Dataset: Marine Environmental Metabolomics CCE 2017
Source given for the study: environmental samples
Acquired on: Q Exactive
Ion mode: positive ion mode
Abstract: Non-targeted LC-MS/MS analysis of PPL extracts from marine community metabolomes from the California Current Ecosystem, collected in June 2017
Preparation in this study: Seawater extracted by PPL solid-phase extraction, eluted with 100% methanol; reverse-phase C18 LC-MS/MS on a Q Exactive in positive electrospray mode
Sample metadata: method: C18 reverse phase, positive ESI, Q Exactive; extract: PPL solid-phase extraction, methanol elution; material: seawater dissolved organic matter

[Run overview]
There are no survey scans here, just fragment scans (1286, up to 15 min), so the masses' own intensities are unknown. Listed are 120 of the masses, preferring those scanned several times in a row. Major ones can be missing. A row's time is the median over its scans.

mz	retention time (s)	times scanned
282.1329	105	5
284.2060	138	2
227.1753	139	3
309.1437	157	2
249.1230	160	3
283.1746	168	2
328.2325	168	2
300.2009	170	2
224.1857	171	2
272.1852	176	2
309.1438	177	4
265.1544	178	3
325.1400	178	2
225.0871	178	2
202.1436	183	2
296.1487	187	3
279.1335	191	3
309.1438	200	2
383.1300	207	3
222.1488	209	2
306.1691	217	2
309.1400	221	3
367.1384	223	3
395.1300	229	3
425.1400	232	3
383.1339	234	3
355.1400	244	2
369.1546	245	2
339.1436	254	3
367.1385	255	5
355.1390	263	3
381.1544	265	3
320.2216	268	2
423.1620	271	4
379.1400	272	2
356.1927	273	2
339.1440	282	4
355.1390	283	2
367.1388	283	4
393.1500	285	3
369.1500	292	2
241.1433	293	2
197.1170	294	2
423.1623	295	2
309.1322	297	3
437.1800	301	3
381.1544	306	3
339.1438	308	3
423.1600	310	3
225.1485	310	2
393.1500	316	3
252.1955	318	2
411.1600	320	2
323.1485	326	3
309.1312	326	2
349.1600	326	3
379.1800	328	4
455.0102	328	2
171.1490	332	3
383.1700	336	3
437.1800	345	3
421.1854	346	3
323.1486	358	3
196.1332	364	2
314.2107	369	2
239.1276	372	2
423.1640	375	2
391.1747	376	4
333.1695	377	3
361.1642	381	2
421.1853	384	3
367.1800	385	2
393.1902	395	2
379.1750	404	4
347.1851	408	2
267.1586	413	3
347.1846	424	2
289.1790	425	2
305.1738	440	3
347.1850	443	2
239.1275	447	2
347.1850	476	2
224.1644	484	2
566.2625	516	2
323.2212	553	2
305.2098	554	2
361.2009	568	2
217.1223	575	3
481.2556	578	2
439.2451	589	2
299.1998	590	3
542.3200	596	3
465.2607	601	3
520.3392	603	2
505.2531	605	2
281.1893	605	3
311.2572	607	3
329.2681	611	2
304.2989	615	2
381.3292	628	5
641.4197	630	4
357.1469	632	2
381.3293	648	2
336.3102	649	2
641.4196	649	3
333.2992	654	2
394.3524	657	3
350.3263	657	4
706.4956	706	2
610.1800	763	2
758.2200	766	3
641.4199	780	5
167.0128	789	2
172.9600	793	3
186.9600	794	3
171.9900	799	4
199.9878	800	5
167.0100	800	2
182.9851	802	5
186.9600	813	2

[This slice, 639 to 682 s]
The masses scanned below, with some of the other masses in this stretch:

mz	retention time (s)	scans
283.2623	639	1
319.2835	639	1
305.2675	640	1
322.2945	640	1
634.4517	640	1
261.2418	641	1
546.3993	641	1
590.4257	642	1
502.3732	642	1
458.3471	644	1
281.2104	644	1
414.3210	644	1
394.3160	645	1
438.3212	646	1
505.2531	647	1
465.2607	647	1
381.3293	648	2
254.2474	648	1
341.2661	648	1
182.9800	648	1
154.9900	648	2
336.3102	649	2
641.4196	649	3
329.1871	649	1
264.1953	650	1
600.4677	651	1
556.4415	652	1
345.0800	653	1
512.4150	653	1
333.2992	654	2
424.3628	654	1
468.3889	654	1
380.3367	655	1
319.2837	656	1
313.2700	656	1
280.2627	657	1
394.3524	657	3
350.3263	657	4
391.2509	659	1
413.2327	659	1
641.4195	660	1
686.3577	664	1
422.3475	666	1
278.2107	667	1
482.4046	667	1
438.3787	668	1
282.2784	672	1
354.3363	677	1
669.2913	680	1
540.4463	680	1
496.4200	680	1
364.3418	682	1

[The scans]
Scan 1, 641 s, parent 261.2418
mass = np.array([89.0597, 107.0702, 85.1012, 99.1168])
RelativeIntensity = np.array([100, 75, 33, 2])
Likely 2-(2-undecoxyethoxy)ethanol, CCCCCCCCCCCOCCOCCO or a close isomer (C15H32O3, [M+H]+). Confidence 0.72. Class: Organooxygen compounds.
Fragment ions: 107.0702 C4H11O3+; 85.1012 C6H13+

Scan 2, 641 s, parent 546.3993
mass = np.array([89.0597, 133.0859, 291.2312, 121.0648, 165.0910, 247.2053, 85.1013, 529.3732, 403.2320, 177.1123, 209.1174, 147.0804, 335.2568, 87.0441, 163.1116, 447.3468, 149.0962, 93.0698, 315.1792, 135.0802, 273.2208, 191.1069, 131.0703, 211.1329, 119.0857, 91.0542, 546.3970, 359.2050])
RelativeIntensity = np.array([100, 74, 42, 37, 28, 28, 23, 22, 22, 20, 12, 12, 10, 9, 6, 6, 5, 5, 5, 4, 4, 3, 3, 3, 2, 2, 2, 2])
[M+NH4]+ of C29H52O8; a weak lead is CCCCCCCCCc1ccc(OCCOCCOCCOCCOCCOCCOCCO)cc1 or something close to it. Confidence 0.52.
Chance of each structure for C29H52O8 [M+NH4]+: CCCCCCCCCc1ccc(OCCOCCOCCOCCOCCOCCOCCO)cc1, p=0.22; CCCCCCC(C)(C)c1ccc(OCCOCCOCCOCCOCCOCCOCCO)cc1, p=0.18; not listed, p=0.60
Fragment ions: 546.3970 precursor; 529.3732 C29H53O8+ (loss of NH3); 447.3468 C28H47O4+; 403.2320 C20H35O8+; 315.1792 C16H27O6+; 291.2312 C19H31O2+; 247.2053 C17H27O+; 209.1174 C12H17O3+; 165.0910 C10H13O2+; 163.1116 C11H15O+; 149.0962 C10H13O+; 147.0804 C10H11O+; 135.0802 C9H11O+; 121.0648 C8H9O+; 93.0698 C7H9+; 87.0441 C4H7O2+; 85.1013 C6H13+

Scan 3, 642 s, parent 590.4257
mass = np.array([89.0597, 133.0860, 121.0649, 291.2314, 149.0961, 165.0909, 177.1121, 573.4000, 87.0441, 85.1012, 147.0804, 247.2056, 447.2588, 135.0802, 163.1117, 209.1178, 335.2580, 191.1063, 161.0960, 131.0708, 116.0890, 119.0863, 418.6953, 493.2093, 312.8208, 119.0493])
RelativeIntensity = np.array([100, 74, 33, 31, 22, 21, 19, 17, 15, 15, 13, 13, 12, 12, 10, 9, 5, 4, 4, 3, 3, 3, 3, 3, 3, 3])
[M+NH4]+ of C31H56O9; a weak lead is CCCCCCCCCc1ccc(OCCOCCOCCOCCOCCOCCOCCOCCO)cc1 or something close to it. Confidence 0.52. Class: Phenol ethers.
Chance of each structure for C31H56O9 [M+NH4]+: CCCCCCCCCc1ccc(OCCOCCOCCOCCOCCOCCOCCOCCO)cc1, p=0.30; CCCCCCC(C)(C)c1ccc(OCCOCCOCCOCCOCCOCCOCCOCCO)cc1, p=0.20; not listed, p=0.50
Fragment ions: 573.4000 C31H57O9+ (loss of NH3); 447.2588 C22H39O9+; 291.2314 C19H31O2+; 247.2056 C17H27O+; 209.1178 C12H17O3+; 165.0909 C10H13O2+; 163.1117 C11H15O+; 149.0961 C10H13O+; 147.0804 C10H11O+; 135.0802 C9H11O+; 121.0649 C8H9O+; 87.0441 C4H7O2+; 85.1012 C6H13+

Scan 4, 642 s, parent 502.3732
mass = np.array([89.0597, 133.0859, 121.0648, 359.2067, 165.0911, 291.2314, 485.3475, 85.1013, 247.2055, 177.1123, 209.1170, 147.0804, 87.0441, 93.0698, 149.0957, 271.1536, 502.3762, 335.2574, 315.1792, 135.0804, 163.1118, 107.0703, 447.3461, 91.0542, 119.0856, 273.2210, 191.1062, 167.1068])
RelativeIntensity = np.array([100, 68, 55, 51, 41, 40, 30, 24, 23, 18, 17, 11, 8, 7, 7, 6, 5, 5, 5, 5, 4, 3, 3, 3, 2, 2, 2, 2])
C27H52NO7+; most likely C27H48O7 as [M+NH4]+. No structure assigned. Confidence 1.00. Class: Benzene and substituted derivatives.
Chance of each structure for C27H48O7 [M+NH4]+: CCCCCCC(C)(C)c1ccc(OCCOCCOCCOCCOCCOCCO)cc1, p=0.21; CCCCCCCCCc1ccc(OCCOCCOCCOCCOCCOCCO)cc1, p=0.14; not listed, p=0.65
Fragment ions: 502.3762 precursor; 485.3475 C27H49O7+ (loss of NH3); 359.2067 C18H31O7+; 315.1792 C16H27O6+; 271.1536 C14H23O5+; 247.2055 C17H27O+; 209.1170 C12H17O3+; 165.0911 C10H13O2+; 163.1118 C11H15O+; 149.0957 C10H13O+; 147.0804 C10H11O+; 135.0804 C9H11O+; 121.0648 C8H9O+; 93.0698 C7H9+; 87.0441 C4H7O2+; 85.1013 C6H13+

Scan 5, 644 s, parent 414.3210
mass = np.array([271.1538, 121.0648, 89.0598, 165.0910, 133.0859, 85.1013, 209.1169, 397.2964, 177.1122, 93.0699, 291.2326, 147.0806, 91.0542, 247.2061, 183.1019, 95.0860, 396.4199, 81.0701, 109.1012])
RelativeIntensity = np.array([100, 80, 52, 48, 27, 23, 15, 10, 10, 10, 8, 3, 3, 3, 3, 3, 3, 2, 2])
C23H44NO5+; most likely C23H40O5 as [M+NH4]+. No structure assigned. Confidence 1.00.
Fragment ions: 271.1538 C14H23O5+; 209.1169 C12H17O3+; 165.0910 C10H13O2+; 121.0648 C8H9O+; 93.0699 C7H9+; 85.1013 C6H13+

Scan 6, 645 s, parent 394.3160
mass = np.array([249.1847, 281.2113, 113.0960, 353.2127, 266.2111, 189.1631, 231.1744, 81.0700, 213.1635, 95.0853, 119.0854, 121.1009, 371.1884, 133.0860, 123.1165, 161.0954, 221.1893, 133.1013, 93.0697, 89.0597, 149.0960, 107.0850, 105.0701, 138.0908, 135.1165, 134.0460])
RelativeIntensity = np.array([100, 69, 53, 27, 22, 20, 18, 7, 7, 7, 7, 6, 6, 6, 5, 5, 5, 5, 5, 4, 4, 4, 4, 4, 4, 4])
Fragments with one fitting formula: 123.1165 C9H15+, 121.1009 C9H13+, 119.0854 C9H11+, 113.0960 C7H13O+, 95.0853 C7H11+, 81.0700 C6H9+. Formula candidates: C20H44NO6+ 0.23.

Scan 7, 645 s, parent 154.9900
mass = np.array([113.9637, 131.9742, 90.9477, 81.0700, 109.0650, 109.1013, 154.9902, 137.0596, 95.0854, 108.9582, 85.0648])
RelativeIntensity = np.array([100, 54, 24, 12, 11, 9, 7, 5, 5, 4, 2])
Likely iron adduct ion: FeC4H7N2O+. Confidence 0.92.

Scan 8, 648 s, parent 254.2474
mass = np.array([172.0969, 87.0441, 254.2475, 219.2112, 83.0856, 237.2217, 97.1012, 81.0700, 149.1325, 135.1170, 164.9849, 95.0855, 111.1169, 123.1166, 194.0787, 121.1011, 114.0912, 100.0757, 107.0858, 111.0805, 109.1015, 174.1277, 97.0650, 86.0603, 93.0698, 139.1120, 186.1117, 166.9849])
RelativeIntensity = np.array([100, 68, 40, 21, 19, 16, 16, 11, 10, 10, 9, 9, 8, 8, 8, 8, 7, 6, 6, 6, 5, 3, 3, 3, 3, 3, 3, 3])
Composition C16H32NO+; not identified further. Much of the strong signal is not assigned to this ion.

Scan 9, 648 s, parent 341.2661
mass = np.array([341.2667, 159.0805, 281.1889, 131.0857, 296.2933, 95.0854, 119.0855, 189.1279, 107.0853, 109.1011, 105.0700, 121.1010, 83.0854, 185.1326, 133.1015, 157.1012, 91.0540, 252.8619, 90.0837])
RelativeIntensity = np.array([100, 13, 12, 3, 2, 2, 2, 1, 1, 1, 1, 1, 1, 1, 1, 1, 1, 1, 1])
Composition C18H38NaO4+; not identified further. Another ion of the same compound would help confirm this.

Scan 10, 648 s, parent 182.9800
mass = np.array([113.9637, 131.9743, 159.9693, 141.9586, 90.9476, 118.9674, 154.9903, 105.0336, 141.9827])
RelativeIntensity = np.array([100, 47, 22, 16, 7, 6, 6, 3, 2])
Likely inorganic or metal-containing ion. Confidence 0.80.

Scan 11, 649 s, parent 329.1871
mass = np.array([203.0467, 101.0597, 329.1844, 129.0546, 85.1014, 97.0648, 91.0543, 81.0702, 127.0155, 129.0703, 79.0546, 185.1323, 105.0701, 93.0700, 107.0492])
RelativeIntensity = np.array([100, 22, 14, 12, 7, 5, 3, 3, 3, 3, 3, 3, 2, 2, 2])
C17H30O4P+; most likely C17H29O4P as [M+H]+. No structure assigned. This scan alone may not settle the call. Confidence 0.70.
Fragment ions: 329.1844 precursor; 203.0467 C8H12O4P+; 97.0648 C6H9O+; 85.1014 C6H13+

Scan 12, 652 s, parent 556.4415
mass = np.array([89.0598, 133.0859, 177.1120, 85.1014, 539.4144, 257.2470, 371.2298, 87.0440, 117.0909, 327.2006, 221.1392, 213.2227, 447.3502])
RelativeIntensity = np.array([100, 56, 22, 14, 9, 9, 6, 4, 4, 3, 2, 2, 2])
[M+NH4]+ of C28H58O9; a weak lead is Octaethylene glycol monododecyl ether, CCCCCCCCCCCCOCCOCCOCCOCCOCCOCCOCCOCCO or something close to it. Confidence 0.58. Class: Organooxygen compounds.
Fragment ions: 539.4144 C28H59O9+ (loss of NH3); 257.2470 C16H33O2+; 177.1120 C8H17O4+; 117.0909 C6H13O2+; 89.0598 C4H9O2+; 87.0440 C4H7O2+; 85.1014 C6H13+

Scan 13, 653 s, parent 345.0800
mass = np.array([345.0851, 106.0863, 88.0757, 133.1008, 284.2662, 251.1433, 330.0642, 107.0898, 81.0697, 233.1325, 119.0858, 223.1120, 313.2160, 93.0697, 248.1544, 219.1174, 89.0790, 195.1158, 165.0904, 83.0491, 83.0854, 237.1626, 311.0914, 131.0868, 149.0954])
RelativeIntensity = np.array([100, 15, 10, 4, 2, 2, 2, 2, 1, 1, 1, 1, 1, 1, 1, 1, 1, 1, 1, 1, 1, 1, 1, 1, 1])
Fragments with one fitting formula: 119.0858 C9H11+, 106.0863 C4H12NO2+, 93.0697 C7H9+, 88.0757 C4H10NO+, 83.0854 C6H11+, 83.0491 C5H7O+, 81.0697 C6H9+.

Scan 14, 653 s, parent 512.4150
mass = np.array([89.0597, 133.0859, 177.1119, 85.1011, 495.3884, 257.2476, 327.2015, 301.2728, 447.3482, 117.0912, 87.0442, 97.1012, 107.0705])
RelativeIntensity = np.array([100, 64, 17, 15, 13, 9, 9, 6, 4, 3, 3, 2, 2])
Likely Dodecylheptaglycol, CCCCCCCCCCCCOCCOCCOCCOCCOCCOCCOCCO or a close isomer (C26H54O8, [M+NH4]+). Confidence 0.70. Class: Organooxygen compounds.
Fragment ions: 495.3884 C26H55O8+ (loss of NH3); 327.2015 C14H31O8+; 257.2476 C16H33O2+; 177.1119 C8H17O4+; 89.0597 C4H9O2+; 85.1011 C6H13+

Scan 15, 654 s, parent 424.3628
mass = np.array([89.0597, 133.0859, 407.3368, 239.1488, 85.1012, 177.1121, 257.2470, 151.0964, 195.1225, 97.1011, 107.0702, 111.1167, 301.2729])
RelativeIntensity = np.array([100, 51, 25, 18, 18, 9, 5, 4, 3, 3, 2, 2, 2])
Likely Laureth-5, CCCCCCCCCCCCOCCOCCOCCOCCOCCO or a close isomer (C22H46O6, [M+NH4]+). Confidence 0.82. Class: Organooxygen compounds.
Fragment ions: 407.3368 C22H47O6+ (loss of NH3); 239.1488 C10H23O6+; 85.1012 C6H13+

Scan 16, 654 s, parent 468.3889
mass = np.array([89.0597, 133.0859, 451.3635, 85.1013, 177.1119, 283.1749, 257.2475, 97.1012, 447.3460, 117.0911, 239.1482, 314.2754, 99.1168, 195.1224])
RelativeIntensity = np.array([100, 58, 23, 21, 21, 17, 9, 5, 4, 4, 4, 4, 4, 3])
C24H54NO7+; most likely C24H50O7 as [M+NH4]+. No structure assigned. Confidence 0.82.
Chance of each structure for C24H50O7 [M+NH4]+: Hexaethylene glycol monododecyl ether, CCCCCCCCCCCCOCCOCCOCCOCCOCCOCCO, p=0.38; CCCCCCCCCCC(C)OCCOCCOCCOCCOCCOCCO (in silico), p=0.05; not listed, p=0.57
Fragment ions: 451.3635 C24H51O7+ (loss of NH3); 283.1749 C12H27O7+; 257.2475 C16H33O2+; 97.1012 C7H13+; 85.1013 C6H13+

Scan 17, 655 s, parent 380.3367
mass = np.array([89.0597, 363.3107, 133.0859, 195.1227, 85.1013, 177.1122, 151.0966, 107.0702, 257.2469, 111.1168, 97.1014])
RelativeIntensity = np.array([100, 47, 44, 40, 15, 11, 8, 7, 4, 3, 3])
Likely 3,6,9,12-Tetraoxatetracosan-1-ol, CCCCCCCCCCCCOCCOCCOCCOCCO or a close isomer (C20H42O5, [M+NH4]+). Confidence 0.83.
Fragment ions: 363.3107 C20H43O5+ (loss of NH3); 195.1227 C8H19O5+; 151.0966 C6H15O4+; 107.0702 C4H11O3+; 85.1013 C6H13+

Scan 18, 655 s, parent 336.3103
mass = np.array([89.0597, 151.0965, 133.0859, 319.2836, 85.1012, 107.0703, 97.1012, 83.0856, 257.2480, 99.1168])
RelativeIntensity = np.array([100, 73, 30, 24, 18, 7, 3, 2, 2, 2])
Likely Triethylene Glycol Monododecyl Ether, CCCCCCCCCCCCOCCOCCOCCO or a close isomer (C18H38O4, [M+NH4]+). Confidence 0.72. Class: Organooxygen compounds.
Fragment ions: 319.2836 C18H39O4+ (loss of NH3); 151.0965 C6H15O4+; 107.0703 C4H11O3+; 85.1012 C6H13+

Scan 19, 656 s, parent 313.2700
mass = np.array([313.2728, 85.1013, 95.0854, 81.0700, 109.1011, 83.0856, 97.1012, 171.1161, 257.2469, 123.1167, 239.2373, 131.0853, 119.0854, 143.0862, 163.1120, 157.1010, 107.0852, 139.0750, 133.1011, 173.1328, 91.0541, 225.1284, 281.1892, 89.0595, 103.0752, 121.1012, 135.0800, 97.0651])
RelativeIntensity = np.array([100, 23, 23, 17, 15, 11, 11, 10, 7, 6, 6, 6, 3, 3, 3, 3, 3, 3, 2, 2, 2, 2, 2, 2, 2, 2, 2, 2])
Fragments with one fitting formula: 109.1011 C8H13+, 107.0852 C8H11+, 103.0752 C5H11O2+, 97.1012 C7H13+, 97.0651 C6H9O+, 95.0854 C7H11+, 91.0541 C7H7+, 89.0595 C4H9O2+, 85.1013 C6H13+, 83.0856 C6H11+, 81.0700 C6H9+.

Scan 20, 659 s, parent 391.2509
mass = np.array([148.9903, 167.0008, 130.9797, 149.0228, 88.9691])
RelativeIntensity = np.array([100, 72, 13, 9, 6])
C20H39O5S+; most likely C20H38O5S as [M+H]+. No structure assigned. Confidence 0.88.
Chance of each structure for C20H38O5S [M+H]+: CCCCC(CC)COC(=O)CS(=O)CC(=O)OCC(CC)CCCC (in silico), p=0.13; bis(2-ethylhexyl) 2-hydroxysulfanylbutanedioate, CCCCC(CC)COC(=O)CC(SO)C(=O)OCC(CC)CCCC, p=0.04; not listed, p=0.83
Fragment ions: 167.0008 C4H7O5S+; 148.9903 C4H5O4S+; 130.9797 C4H3O3S+; 88.9691 C2HO2S+

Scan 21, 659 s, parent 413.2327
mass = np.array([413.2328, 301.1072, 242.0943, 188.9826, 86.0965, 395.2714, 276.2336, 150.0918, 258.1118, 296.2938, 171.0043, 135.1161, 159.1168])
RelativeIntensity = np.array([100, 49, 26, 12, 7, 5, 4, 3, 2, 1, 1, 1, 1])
Comes out with scan 20, and the two masses fit one molecule, C20H38O5S, as [M+H]+ there and [M+Na]+ here. Going by this scan only: Fragments with one fitting formula: 150.0918 C9H12NO+, 86.0965 C5H12N+.

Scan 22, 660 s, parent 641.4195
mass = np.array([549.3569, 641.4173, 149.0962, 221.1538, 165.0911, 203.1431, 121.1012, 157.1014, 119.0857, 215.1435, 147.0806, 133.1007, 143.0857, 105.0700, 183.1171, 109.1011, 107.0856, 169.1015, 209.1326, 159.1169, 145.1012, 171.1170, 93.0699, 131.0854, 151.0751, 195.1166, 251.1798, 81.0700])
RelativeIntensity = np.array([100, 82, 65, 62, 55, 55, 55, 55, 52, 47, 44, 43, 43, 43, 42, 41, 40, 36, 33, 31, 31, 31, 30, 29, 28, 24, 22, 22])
Composition C42H57O5+; not identified further. Confidence 0.95. Class: Prenol lipids.
Chance of each structure for C42H58O6 [M+H-H2O]+: Fucoxanthin, CC(=O)OC1CC(C)(C)C(=C=CC(C)=CC=CC(C)=CC=CC=C(C)C=CC=C(C)C(=O)CC23OC2(C)CC(O)CC3(C)C)C(C)(O)C1, p=0.23; not listed, p=0.77
Fragment ions: 641.4173 precursor; 549.3569 C35H49O5+ (loss of C7H8); 251.1798 C19H23+; 221.1538 C14H21O2+; 215.1435 C15H19O+; 209.1326 C16H17+; 203.1431 C14H19O+; 195.1166 C15H15+; 183.1171 C14H15+; 171.1170 C13H15+; 169.1015 C13H13+; 165.0911 C10H13O2+; 159.1169 C12H15+; 157.1014 C12H13+; 151.0751 C9H11O2+; 149.0962 C10H13O+; 147.0806 C10H11O+; 143.0857 C11H11+; 131.0854 C10H11+; 121.1012 C9H13+; 119.0857 C9H11+; 109.1011 C8H13+; 107.0856 C8H11+; 105.0700 C8H9+; 93.0699 C7H9+; 81.0700 C6H9+

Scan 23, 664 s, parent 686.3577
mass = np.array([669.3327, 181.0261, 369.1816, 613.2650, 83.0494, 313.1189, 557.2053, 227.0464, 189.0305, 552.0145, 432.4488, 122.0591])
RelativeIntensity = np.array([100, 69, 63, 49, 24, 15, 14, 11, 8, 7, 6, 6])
C34H58NO9P2+; most likely C34H54O9P2 as [M+NH4]+. No structure assigned. Confidence 0.77.
Fragment ions: 669.3327 C34H55O9P2+ (loss of NH3); 557.2053 C26H39O9P2+; 369.1816 C19H30O5P+; 313.1189 C15H22O5P+; 227.0464 C10H12O4P+; 189.0305 C7H10O4P+; 181.0261 C5H10O5P+; 83.0494 C5H7O+

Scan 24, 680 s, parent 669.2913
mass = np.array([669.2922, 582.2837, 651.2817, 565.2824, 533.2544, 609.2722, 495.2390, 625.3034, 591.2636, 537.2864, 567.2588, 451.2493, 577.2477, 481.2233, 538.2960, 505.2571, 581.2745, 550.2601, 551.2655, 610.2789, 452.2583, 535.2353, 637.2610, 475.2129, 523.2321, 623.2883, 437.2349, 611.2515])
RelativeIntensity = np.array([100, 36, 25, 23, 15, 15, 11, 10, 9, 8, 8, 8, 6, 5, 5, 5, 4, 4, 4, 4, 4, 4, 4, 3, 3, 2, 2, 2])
Ion formula probably C37H41N4O8+. Confidence 0.65.
Fragment ions: 669.2922 precursor; 651.2817 C37H39N4O7+ (loss of H2O); 625.3034 C36H41N4O6+ (loss of CO2); 623.2883 C36H39N4O6+ (loss of CH2O2); 581.2745 C34H37N4O5+ (loss of C3H4O3); 577.2477 C36H35NO6+•; 567.2588 C33H35N4O5+; 550.2601 C35H36NO5+; 538.2960 C35H40NO4+; 523.2321 C30H35O8+; 452.2583 C31H34NO2+

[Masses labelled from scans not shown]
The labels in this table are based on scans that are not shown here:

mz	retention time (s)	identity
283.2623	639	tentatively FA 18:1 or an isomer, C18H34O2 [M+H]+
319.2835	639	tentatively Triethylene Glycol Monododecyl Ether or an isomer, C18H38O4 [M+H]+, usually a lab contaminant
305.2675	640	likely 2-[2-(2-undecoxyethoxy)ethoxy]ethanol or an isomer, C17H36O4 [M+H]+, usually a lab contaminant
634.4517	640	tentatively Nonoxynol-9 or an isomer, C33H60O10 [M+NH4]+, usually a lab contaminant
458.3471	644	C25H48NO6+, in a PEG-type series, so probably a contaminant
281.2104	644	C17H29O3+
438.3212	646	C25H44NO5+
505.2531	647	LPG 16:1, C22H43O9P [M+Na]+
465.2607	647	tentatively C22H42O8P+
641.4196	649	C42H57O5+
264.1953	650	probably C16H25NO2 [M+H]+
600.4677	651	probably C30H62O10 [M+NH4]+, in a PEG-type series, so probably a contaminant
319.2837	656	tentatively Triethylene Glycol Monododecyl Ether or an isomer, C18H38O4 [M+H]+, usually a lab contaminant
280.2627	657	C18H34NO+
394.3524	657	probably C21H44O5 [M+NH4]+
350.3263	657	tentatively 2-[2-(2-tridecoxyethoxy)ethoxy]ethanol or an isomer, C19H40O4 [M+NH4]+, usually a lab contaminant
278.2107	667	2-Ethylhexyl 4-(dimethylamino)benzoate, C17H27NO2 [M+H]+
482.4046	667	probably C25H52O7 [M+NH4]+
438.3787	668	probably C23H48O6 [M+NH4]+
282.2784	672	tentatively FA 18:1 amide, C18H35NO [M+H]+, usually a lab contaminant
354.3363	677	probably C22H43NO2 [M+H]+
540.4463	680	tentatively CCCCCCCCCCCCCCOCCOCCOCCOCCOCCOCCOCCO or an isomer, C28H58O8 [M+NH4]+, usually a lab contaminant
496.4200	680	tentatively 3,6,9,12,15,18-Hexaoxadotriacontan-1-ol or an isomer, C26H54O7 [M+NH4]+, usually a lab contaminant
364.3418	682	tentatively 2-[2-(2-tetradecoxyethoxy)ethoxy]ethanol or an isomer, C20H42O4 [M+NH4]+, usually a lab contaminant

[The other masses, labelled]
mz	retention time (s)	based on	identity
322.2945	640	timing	probably [M+NH4]+ of the molecule that gives 305.2675 (likely 2-[2-(2-undecoxyethoxy)ethoxy]ethanol or an isomer), usually a lab contaminant
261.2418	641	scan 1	likely 2-(2-undecoxyethoxy)ethanol or an isomer, C15H32O3 [M+H]+, usually a lab contaminant
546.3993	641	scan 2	tentatively CCCCCCCCCc1ccc(OCCOCCOCCOCCOCCOCCOCCO)cc1 or an isomer, C29H52O8 [M+NH4]+, usually a lab contaminant
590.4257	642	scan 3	tentatively CCCCCCCCCc1ccc(OCCOCCOCCOCCOCCOCCOCCOCCO)cc1 or an isomer, C31H56O9 [M+NH4]+, usually a lab contaminant
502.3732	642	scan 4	probably C27H48O7 [M+NH4]+, in a PEG-type series, so probably a contaminant
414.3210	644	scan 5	probably C23H40O5 [M+NH4]+, in a PEG-type series, so probably a contaminant
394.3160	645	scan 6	unknown
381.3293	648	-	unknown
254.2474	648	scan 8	probably C16H32NO+ (the spectrum may be mixed)
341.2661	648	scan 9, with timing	probably [M+Na]+ of the molecule that gives 336.3102 (likely Triethylene Glycol Monododecyl Ether or an isomer), usually a lab contaminant
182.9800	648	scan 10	probably an inorganic or metal-containing ion
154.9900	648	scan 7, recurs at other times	probably an iron adduct ion (perhaps background, or a peak's tail)
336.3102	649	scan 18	likely Triethylene Glycol Monododecyl Ether or an isomer, C18H38O4 [M+NH4]+, usually a lab contaminant
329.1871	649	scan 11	probably C17H29O4P [M+H]+
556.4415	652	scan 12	tentatively Octaethylene glycol monododecyl ether or an isomer, C28H58O9 [M+NH4]+, usually a lab contaminant
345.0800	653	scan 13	unknown
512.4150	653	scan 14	likely Dodecylheptaglycol or an isomer, C26H54O8 [M+NH4]+, usually a lab contaminant
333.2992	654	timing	probably [M+H]+ of the molecule that gives 350.3263 (tentatively 2-[2-(2-tridecoxyethoxy)ethoxy]ethanol or an isomer), usually a lab contaminant
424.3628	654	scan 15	likely Laureth-5 or an isomer, C22H46O6 [M+NH4]+, usually a lab contaminant
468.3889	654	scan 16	probably C24H50O7 [M+NH4]+, in a PEG-type series, so probably a contaminant
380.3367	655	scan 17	likely 3,6,9,12-Tetraoxatetracosan-1-ol or an isomer, C20H42O5 [M+NH4]+, usually a lab contaminant
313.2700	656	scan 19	unknown
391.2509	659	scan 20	probably C20H38O5S [M+H]+
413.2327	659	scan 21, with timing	probably [M+Na]+ of the molecule that gives 391.2509 (C20H38O5S)
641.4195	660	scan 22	C42H57O5+
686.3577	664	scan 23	probably C34H54O9P2 [M+NH4]+
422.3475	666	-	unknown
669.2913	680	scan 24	tentatively C37H41N4O8+

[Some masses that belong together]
- At 640 s, 2 masses probably come from one molecule, likely 2-[2-(2-undecoxyethoxy)ethoxy]ethanol or an isomer (C17H36O4), usually a lab contaminant: 305.2675 [M+H]+ and 322.2945 [M+NH4]+.
- At 649 s, 2 masses probably come from one molecule, likely Triethylene Glycol Monododecyl Ether or an isomer (C18H38O4), usually a lab contaminant: 336.3102 [M+NH4]+ and 341.2661 [M+Na]+.
- At 657 s, 2 masses probably come from one molecule, tentatively 2-[2-(2-tridecoxyethoxy)ethoxy]ethanol or an isomer (C19H40O4), usually a lab contaminant: 350.3263 [M+NH4]+ and 333.2992 [M+H]+.
- At 659 s, 2 masses probably come from one molecule, C20H38O5S: 391.2509 [M+H]+ and 413.2327 [M+Na]+.